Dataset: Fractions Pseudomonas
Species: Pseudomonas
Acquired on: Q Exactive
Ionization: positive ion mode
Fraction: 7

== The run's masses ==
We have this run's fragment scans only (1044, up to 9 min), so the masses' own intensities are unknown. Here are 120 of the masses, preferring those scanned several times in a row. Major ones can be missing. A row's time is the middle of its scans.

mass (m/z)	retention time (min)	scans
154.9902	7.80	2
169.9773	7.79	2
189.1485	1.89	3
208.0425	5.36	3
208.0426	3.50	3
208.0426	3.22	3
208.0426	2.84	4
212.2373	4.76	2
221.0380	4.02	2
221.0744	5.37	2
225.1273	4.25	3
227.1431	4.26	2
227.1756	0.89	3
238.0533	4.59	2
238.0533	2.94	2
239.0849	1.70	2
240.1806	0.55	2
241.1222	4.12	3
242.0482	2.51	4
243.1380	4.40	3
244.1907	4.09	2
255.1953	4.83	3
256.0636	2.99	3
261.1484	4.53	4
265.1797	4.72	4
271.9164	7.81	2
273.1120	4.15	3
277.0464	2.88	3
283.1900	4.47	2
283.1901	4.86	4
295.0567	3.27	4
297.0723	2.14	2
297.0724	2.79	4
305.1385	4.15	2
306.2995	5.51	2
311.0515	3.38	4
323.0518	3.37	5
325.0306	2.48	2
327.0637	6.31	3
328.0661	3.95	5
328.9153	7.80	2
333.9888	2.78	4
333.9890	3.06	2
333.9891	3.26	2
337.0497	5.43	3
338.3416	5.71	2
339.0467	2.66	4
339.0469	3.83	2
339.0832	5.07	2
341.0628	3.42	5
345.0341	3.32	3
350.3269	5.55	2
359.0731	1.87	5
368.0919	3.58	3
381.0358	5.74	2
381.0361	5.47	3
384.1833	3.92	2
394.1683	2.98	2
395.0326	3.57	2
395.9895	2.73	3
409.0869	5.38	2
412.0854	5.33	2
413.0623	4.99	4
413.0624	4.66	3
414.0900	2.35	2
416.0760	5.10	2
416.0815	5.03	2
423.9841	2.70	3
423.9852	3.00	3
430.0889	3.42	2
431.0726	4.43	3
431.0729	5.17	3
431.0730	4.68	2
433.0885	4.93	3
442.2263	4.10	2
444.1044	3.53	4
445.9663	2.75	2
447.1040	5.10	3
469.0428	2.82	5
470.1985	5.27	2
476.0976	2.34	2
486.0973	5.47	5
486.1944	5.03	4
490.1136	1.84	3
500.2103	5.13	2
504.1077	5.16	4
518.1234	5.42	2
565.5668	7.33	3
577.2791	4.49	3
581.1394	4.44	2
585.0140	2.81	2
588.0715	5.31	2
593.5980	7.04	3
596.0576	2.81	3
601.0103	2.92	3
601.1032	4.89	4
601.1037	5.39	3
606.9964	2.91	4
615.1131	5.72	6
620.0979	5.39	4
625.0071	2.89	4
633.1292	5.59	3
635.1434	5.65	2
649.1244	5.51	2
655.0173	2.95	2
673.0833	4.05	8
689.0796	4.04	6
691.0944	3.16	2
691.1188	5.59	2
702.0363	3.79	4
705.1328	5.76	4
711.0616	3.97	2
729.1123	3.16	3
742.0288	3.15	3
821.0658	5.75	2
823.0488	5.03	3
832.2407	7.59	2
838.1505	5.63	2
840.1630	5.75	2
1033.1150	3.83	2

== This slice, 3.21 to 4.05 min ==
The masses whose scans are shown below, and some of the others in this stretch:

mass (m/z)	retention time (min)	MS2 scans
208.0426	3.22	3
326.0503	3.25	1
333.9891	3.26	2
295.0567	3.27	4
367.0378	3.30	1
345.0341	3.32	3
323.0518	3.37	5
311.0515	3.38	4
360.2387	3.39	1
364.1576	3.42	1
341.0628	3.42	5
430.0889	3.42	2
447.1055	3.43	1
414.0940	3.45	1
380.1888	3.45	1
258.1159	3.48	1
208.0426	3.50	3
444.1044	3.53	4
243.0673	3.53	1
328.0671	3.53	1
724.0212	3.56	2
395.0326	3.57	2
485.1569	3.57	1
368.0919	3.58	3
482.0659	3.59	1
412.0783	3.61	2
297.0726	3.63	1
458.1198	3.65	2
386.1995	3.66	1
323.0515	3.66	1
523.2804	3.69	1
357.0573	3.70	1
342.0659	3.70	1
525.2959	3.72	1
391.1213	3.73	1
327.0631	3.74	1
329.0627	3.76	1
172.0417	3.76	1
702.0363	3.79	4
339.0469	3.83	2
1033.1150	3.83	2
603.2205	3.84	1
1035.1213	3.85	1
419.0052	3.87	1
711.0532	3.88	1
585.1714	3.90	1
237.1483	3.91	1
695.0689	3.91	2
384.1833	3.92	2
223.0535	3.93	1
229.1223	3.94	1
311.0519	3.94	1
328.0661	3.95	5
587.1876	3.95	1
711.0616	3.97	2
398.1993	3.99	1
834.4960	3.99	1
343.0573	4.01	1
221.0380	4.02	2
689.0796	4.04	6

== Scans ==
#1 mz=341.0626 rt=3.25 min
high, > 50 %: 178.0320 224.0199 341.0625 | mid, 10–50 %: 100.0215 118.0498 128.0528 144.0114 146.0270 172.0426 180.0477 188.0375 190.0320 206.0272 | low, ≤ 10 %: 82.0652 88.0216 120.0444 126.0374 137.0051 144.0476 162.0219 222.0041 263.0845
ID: Ion C14H17N2O4S2+, likely [M+H]+ of C14H16N2O4S2; structure open. Estimated probability 1.00.
Annotated peaks: 341.0625 = precursor | 263.0845 = C13H15N2O2S+ (CH2O2S lost) | 224.0199 = C10H10NOS2+ (C4H7NO3 lost) | 206.0272 = C10H8NO2S+ (C4H9NO2S lost) | 190.0320 = C10H8NOS+ (C4H9NO3S lost) | 188.0375 = C7H10NO3S+ (C7H7NOS lost) | 180.0477 = C9H10NOS+ (C5H7NO3S lost) | 178.0320 = C9H8NOS+ (C5H9NO3S lost) | 172.0426 = C7H10NO2S+ (C7H7NO2S lost) | 162.0219 = C5H8NO3S+ (C9H9NOS lost) | 146.0270 = C5H8NO2S+ (C9H9NO2S lost) | 144.0476 = C6H10NOS+ (C8H7NO3S lost) | 144.0114 = C5H6NO2S+ (C9H11NO2S lost) | 128.0528 = C6H10NS+ | 118.0498 = C4H8NO3+ | 100.0215 = C4H6NS+ | 88.0216 = C3H6NS+

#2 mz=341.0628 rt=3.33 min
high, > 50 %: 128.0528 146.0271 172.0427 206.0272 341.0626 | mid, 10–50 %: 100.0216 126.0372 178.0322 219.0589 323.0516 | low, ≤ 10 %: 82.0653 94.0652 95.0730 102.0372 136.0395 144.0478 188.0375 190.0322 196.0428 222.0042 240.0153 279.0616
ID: Ion C14H17N2O4S2+, likely [M+H]+ of C14H16N2O4S2; structure open. Estimated probability 0.96. Likely class: Carboxylic acids and derivatives.
Annotated peaks: 341.0626 = precursor | 323.0516 = C14H15N2O3S2+ (H2O lost) | 279.0616 = C13H15N2OS2+ (CH2O3 lost) | 240.0153 = C10H10NO2S2+ (C4H7NO2 lost) | 222.0042 = C10H8NOS2+ (C4H9NO3 lost) | 219.0589 = C11H11N2OS+ (C3H6O3S lost) | 206.0272 = C10H8NO2S+ (C4H9NO2S lost) | 196.0428 = C9H10NO2S+ (C5H7NO2S lost) | 190.0322 = C10H8NOS+ (C4H9NO3S lost) | 188.0375 = C7H10NO3S+ (C7H7NOS lost) | 178.0322 = C9H8NOS+ (C5H9NO3S lost) | 172.0427 = C7H10NO2S+ (C7H7NO2S lost) | 146.0271 = C5H8NO2S+ (C9H9NO2S lost) | 144.0478 = C6H10NOS+ (C8H7NO3S lost) | 136.0395 = C7H6NO2+ | 128.0528 = C6H10NS+ | 126.0372 = C6H8NS+ | 102.0372 = C4H8NS+ | 100.0216 = C4H6NS+ | 94.0652 = C6H8N+ | 82.0653 = C5H8N+

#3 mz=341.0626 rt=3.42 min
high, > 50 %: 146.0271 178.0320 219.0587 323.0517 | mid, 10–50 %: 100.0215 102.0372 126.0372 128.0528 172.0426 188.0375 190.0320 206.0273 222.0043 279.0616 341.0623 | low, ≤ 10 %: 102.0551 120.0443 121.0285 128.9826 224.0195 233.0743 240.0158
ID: Ion C14H17N2O4S2+, likely [M+H]+ of C14H16N2O4S2; structure open. Estimated probability 1.00. Likely class: Carboxylic acids and derivatives.
Annotated peaks: 341.0623 = precursor | 323.0517 = C14H15N2O3S2+ (H2O lost) | 279.0616 = C13H15N2OS2+ (CH2O3 lost) | 240.0158 = C10H10NO2S2+ (C4H7NO2 lost) | 233.0743 = C12H13N2OS+ (C2H4O3S lost) | 224.0195 = C10H10NOS2+ (C4H7NO3 lost) | 222.0043 = C10H8NOS2+ (C4H9NO3 lost) | 219.0587 = C11H11N2OS+ (C3H6O3S lost) | 206.0273 = C10H8NO2S+ (C4H9NO2S lost) | 190.0320 = C10H8NOS+ (C4H9NO3S lost) | 188.0375 = C7H10NO3S+ (C7H7NOS lost) | 178.0320 = C9H8NOS+ (C5H9NO3S lost) | 172.0426 = C7H10NO2S+ (C7H7NO2S lost) | 146.0271 = C5H8NO2S+ (C9H9NO2S lost) | 128.9826 = C5H5S2+ | 128.0528 = C6H10NS+ | 126.0372 = C6H8NS+ | 121.0285 = C7H5O2+ | 120.0443 = C7H6NO+ | 102.0551 = C4H8NO2+ | 102.0372 = C4H8NS+ | 100.0215 = C4H6NS+

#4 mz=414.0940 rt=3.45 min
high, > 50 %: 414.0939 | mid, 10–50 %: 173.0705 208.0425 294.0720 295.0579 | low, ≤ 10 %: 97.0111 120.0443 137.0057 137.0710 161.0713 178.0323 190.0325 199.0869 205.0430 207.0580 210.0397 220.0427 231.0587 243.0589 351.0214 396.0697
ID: Ion C20H20N3O3S2+, likely [M+H]+ of C20H19N3O3S2; structure open. This scan alone may not settle the call. Estimated probability 0.90.
Annotated peaks: 414.0939 = precursor | 295.0579 = C13H15N2O2S2+ (C7H5NO lost) | 294.0720 = C13H16N3OS2+ (C7H4O2 lost) | 243.0589 = C13H11N2OS+ (C7H9NO2S lost) | 231.0587 = C12H11N2OS+ (C8H9NO2S lost) | 220.0427 = C11H10NO2S+ (C9H10N2OS lost) | 210.0397 = C10H12NS2+ | 208.0425 = C10H10NO2S+ | 207.0580 = C10H11N2OS+ | 205.0430 = C10H9N2OS+ | 199.0869 = C12H11N2O+ | 190.0325 = C10H8NOS+ | 178.0323 = C9H8NOS+ | 173.0705 = C10H9N2O+ | 161.0713 = C9H9N2O+ | 137.0710 = C7H9N2O+ | 137.0057 = C7H5OS+ | 120.0443 = C7H6NO+ | 97.0111 = C5H5S+

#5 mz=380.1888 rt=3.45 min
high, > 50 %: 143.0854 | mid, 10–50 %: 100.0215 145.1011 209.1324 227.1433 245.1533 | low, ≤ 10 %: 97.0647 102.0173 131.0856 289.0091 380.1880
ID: Tentative composition C20H30NO4S+. Estimated probability 0.51.
Annotated peaks: 380.1880 = precursor | 245.1533 = C16H21O2+ (C4H9NO2S lost) | 227.1433 = C16H19O+ (C4H11NO3S lost) | 209.1324 = C16H17+ | 145.1011 = C11H13+ | 143.0854 = C11H11+ | 131.0856 = C10H11+ | 100.0215 = C4H6NS+

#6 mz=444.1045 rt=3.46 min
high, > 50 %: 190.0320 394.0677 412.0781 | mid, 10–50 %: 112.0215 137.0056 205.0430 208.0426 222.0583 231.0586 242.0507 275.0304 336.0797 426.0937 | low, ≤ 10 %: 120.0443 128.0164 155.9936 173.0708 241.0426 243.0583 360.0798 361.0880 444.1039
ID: Ion C21H22N3O4S2+, likely [M+H]+ of C21H21N3O4S2; structure open. Estimated probability 1.00.
Annotated peaks: 444.1039 = precursor | 426.0937 = C21H20N3O3S2+ (H2O lost) | 412.0781 = C20H18N3O3S2+ (CH4O lost) | 394.0677 = C20H16N3O2S2+ | 360.0798 = C20H14N3O2S+ | 336.0797 = C18H14N3O2S+ (C3H8O2S lost) | 275.0304 = C13H11N2OS2+ (C8H11NO3 lost) | 243.0583 = C13H11N2OS+ | 241.0426 = C13H9N2OS+ | 231.0586 = C12H11N2OS+ | 222.0583 = C11H12NO2S+ | 208.0426 = C10H10NO2S+ | 205.0430 = C10H9N2OS+ | 190.0320 = C10H8NOS+ | 173.0708 = C10H9N2O+ | 155.9936 = C6H6NS2+ | 137.0056 = C7H5OS+ | 128.0164 = C5H6NOS+ | 120.0443 = C7H6NO+ | 112.0215 = C5H6NS+

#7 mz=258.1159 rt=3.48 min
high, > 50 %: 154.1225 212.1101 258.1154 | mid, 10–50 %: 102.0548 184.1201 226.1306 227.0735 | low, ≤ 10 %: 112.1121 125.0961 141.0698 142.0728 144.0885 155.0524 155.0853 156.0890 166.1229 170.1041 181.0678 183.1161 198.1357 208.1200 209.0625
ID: Ion C12H20NO3S+, likely [M+H]+ of C12H19NO3S; structure open. Estimated probability 0.79.
Annotated peaks: 258.1154 = precursor | 227.0735 = C11H15O3S+ (CH5N lost) | 212.1101 = C11H18NOS+ (CH2O2 lost) | 181.0678 = C10H13OS+ (C2H7NO2 lost) | 166.1229 = C10H16NO+ (C2H4O2S lost) | 154.1225 = C9H16NO+ (C3H4O2S lost) | 112.1121 = C7H14N+ (C5H6O3S lost) | 102.0548 = C4H8NO2+ (C8H12OS lost)

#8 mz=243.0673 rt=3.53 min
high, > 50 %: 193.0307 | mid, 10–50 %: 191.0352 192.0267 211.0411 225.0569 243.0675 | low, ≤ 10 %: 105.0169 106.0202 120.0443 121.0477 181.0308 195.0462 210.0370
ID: Ranked ion formulas (unconfirmed): C11H15O4S+ 0.10. Precursor loses H2O to 225.0569, CH4O to 211.0411.

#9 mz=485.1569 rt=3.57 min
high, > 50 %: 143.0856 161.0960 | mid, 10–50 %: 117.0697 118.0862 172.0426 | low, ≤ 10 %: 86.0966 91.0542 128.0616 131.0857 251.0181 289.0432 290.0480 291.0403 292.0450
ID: Fragments with one fitting formula: 143.0856 C11H11+, 131.0857 C10H11+, 118.0862 C5H12NO2+, 117.0697 C9H9+.

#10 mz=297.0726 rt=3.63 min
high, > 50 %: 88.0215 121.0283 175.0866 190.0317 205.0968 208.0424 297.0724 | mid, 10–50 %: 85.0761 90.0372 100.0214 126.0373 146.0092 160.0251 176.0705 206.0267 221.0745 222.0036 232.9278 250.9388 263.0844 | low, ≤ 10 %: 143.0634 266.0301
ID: Ranked ion formulas (unconfirmed): C13H17N2O2S2+ 0.53. Top candidate: [M+H]+ of C13H16N2O2S2. If C13H17N2O2S2+: assigned ions: 266.0301 C12H12NO2S2+, 263.0844 C13H15N2O2S+, 222.0036 C10H8NOS2+, 221.0745 C11H13N2OS+, 208.0424 C10H10NO2S+, 206.0267 C10H8NO2S+, 205.0968 C11H13N2O2+, 190.0317 C10H8NOS+, 176.0705 C10H10NO2+, 175.0866 C10H11N2O+, 160.0251 C6H10NS2+, 146.0092 C5H8NS2+, 143.0634 C6H11N2S+, 126.0373 C6H8NS+, 121.0283 C7H5O2+, 100.0214 C4H6NS+, 90.0372 C3H8NS+, 88.0215 C3H6NS+, 85.0761 C4H9N2+. Precursor loses CH5N to 266.0301, H2S to 263.0844.

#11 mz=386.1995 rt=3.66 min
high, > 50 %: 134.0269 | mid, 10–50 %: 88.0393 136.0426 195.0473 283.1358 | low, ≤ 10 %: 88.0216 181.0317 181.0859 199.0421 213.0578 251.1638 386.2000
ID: Tentative composition C19H32NO5S+. Estimated probability 0.56.
Annotated peaks: 386.2000 = precursor | 283.1358 = C15H23O3S+ (C4H9NO2 lost) | 251.1638 = C15H23O3+ (C4H9NO2S lost) | 213.0578 = C10H13O3S+ (C9H19NO2 lost) | 195.0473 = C10H11O2S+ (C9H21NO3 lost) | 181.0859 = C10H13O3+ | 181.0317 = C9H9O2S+ | 136.0426 = C4H10NO2S+ | 134.0269 = C4H8NO2S+ | 88.0393 = C3H6NO2+ | 88.0216 = C3H6NS+

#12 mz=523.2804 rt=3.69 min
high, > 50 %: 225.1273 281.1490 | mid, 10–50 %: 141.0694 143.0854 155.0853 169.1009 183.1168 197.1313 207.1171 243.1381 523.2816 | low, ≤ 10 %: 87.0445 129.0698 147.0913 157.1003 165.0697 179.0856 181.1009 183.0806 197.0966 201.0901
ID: Ranked ion formulas (unconfirmed): C30H39N2O6+ 0.37. Fragments with one fitting formula: 169.1009 C13H13+, 155.0853 C12H11+, 147.0913 C9H11N2+, 143.0854 C11H11+, 141.0694 C11H9+, 129.0698 C10H9+.

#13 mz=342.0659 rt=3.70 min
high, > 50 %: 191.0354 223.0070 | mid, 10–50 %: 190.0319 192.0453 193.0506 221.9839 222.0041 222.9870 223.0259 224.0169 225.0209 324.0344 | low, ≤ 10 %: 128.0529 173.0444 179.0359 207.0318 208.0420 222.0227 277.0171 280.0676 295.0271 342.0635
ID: Ion C14H17N2O4S2+, likely [M+H]+ of C14H16N2O4S2; structure open. The selected precursor is its M+1 isotope peak. Estimated probability 0.72.

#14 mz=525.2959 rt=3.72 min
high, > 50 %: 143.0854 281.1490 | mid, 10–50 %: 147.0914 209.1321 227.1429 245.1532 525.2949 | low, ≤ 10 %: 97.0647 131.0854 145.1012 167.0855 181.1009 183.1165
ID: Tentative composition C30H41N2O6+. Estimated probability 0.65.
Annotated peaks: 525.2949 = precursor | 281.1490 = C14H21N2O4+ | 245.1532 = C16H21O2+ | 227.1429 = C16H19O+ | 209.1321 = C16H17+ | 147.0914 = C9H11N2+ | 145.1012 = C11H13+ | 143.0854 = C11H11+ | 131.0854 = C10H11+

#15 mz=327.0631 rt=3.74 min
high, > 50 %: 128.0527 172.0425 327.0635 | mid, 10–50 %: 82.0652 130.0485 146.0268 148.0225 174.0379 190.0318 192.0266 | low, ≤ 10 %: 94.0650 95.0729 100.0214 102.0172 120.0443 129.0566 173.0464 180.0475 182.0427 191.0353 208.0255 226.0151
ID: Fragments with one fitting formula: 94.0650 C6H8N+, 82.0652 C5H8N+.

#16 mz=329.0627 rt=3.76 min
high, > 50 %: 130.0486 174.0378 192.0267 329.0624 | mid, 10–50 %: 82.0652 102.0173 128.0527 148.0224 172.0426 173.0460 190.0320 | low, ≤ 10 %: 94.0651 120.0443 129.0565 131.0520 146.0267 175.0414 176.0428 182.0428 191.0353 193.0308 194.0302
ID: Fragments with one fitting formula: 94.0651 C6H8N+, 82.0652 C5H8N+.

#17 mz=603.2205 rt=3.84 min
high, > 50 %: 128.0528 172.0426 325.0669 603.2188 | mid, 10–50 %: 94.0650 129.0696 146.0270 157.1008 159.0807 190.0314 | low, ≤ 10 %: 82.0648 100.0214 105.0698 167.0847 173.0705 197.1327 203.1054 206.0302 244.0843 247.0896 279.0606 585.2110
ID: Fragments with one fitting formula: 157.1008 C12H13+, 129.0696 C10H9+, 94.0650 C6H8N+.

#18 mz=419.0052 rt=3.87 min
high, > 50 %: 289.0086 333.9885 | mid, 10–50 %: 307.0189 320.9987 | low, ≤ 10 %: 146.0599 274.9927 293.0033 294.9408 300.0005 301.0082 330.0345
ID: Likely iron adduct ion: FeC17H15O9+. Estimated probability 0.53.

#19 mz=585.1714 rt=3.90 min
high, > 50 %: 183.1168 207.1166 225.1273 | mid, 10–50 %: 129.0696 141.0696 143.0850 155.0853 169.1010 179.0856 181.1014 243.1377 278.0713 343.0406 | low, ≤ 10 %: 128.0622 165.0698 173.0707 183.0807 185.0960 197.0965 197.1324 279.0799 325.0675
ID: Ranked ion formulas (unconfirmed): C28H29N2O12+ 0.18. Fragments with one fitting formula: 169.1010 C13H13+, 155.0853 C12H11+, 143.0850 C11H11+, 141.0696 C11H9+, 129.0696 C10H9+.

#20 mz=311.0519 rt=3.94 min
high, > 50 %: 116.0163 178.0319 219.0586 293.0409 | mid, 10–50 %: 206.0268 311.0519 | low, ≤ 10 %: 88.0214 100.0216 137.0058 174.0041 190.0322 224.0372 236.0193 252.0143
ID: Likely CCn1c(SCC(=O)O)nc2sc3c(c2c1=O)CCC3 (C13H14N2O3S2, [M+H]+). Estimated probability 0.72.
Annotated peaks: 311.0519 = precursor | 293.0409 = C13H13N2O2S2+ (H2O lost) | 252.0143 = C11H10NO2S2+ (C2H5NO lost) | 236.0193 = C11H10NOS2+ (C2H5NO2 lost) | 219.0586 = C11H11N2OS+ (*c1nc2sc3c(c2c(=O)n1CC)CCC3) | 206.0268 = C10H8NO2S+ (C3H7NOS lost) | 190.0322 = C10H8NOS+ (C3H7NO2S lost) | 178.0319 = C9H8NOS+ (C4H7NO2S lost) | 137.0058 = C7H5OS+ (C6H10N2O2S lost) | 116.0163 = C4H6NOS+ (C9H9NO2S lost) | 88.0214 = C3H6NS+
Ranked candidates for C13H14N2O3S2 [M+H]+: 0.72 CCn1c(SCC(=O)O)nc2sc3c(c2c1=O)CCC3 | 0.28 other

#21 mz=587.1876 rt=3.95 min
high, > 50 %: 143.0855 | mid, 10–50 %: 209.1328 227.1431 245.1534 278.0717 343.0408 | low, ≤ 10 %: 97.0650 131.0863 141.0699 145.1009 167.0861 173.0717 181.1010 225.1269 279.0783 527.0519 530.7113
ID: Ranked ion formulas (unconfirmed): C28H31N2O12+ 0.13. Fragments with one fitting formula: 145.1009 C11H13+, 143.0855 C11H11+.

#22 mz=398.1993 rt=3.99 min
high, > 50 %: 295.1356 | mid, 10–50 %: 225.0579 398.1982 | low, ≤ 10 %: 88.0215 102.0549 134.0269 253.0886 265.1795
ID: Ranked ion formulas (unconfirmed): C20H32NO5S+ 0.88. Top candidate: [M+H]+ of C20H31NO5S. If C20H32NO5S+: fragment formulas: 295.1356 C16H23O3S+, 265.1795 C16H25O3+, 225.0579 C11H13O3S+.

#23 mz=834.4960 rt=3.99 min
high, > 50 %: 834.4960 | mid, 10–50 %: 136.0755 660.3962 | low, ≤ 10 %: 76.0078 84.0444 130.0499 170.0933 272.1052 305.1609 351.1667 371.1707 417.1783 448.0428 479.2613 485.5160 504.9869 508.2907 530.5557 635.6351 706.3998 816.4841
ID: Precursor loses H2O to 816.4841. Fragments with one fitting formula: 130.0499 C5H8NO3+, 84.0444 C4H6NO+. Commonly read as 84.0444 (glutamate or glutamine fragment), though other structures fit.

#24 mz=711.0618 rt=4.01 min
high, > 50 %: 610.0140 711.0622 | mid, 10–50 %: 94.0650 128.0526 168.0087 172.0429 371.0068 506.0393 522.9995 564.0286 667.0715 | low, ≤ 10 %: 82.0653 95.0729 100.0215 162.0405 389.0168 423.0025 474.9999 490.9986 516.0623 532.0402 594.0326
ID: Precursor loses CO2 to 667.0715. Fragments with one fitting formula: 94.0650 C6H8N+, 82.0653 C5H8N+.

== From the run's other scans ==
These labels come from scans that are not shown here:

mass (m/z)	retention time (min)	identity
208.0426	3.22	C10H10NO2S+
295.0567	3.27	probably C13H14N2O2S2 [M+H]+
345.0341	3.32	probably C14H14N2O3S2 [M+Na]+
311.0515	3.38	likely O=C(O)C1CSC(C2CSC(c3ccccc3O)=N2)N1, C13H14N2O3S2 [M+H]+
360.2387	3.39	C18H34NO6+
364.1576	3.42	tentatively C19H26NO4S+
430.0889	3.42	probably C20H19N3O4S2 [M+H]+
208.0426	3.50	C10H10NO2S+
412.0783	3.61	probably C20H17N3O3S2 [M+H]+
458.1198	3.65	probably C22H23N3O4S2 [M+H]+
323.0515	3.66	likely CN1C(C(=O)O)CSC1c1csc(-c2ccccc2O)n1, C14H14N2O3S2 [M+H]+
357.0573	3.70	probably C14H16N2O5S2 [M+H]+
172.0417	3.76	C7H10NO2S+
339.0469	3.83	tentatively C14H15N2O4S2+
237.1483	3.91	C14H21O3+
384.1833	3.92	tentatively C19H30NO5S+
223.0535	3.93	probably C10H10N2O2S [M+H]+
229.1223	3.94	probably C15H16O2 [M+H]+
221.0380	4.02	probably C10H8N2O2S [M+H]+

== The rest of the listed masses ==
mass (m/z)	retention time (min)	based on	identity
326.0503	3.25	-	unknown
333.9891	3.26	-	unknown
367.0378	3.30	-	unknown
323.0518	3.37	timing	probably [M+H]+ of the molecule that gives 345.0341 (C14H14N2O3S2)
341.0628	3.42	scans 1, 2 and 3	probably C14H16N2O4S2 [M+H]+
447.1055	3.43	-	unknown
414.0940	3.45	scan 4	probably C20H19N3O3S2 [M+H]+
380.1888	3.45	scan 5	tentatively C20H30NO4S+
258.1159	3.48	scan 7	probably C12H19NO3S [M+H]+
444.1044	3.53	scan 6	probably C21H21N3O4S2 [M+H]+
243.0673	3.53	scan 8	unknown
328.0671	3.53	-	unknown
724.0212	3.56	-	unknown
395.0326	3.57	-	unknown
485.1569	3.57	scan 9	unknown
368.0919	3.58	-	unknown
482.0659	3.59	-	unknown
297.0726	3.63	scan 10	unknown
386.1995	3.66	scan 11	tentatively C19H32NO5S+
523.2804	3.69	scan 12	unknown
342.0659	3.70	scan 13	perhaps an isotope peak of C14H17N2O4S2+
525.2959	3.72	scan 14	tentatively C30H41N2O6+
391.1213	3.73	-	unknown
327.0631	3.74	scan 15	unknown
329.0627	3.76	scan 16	unknown
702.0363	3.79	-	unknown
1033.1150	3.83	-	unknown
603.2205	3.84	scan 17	unknown
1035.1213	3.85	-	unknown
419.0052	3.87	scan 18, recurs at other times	probably an iron adduct ion (perhaps background, or a peak's tail)
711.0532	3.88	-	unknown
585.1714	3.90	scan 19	unknown
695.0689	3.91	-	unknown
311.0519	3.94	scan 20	likely CCn1c(SCC(=O)O)nc2sc3c(c2c1=O)CCC3, C13H14N2O3S2 [M+H]+
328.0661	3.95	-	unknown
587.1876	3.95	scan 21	unknown
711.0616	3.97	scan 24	unknown
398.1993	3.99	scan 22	unknown
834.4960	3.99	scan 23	unknown
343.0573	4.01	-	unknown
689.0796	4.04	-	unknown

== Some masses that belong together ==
- At 3.32 min, 2 masses probably come from one molecule, C14H14N2O3S2: 345.0341 [M+Na]+ and 323.0518 [M+H]+.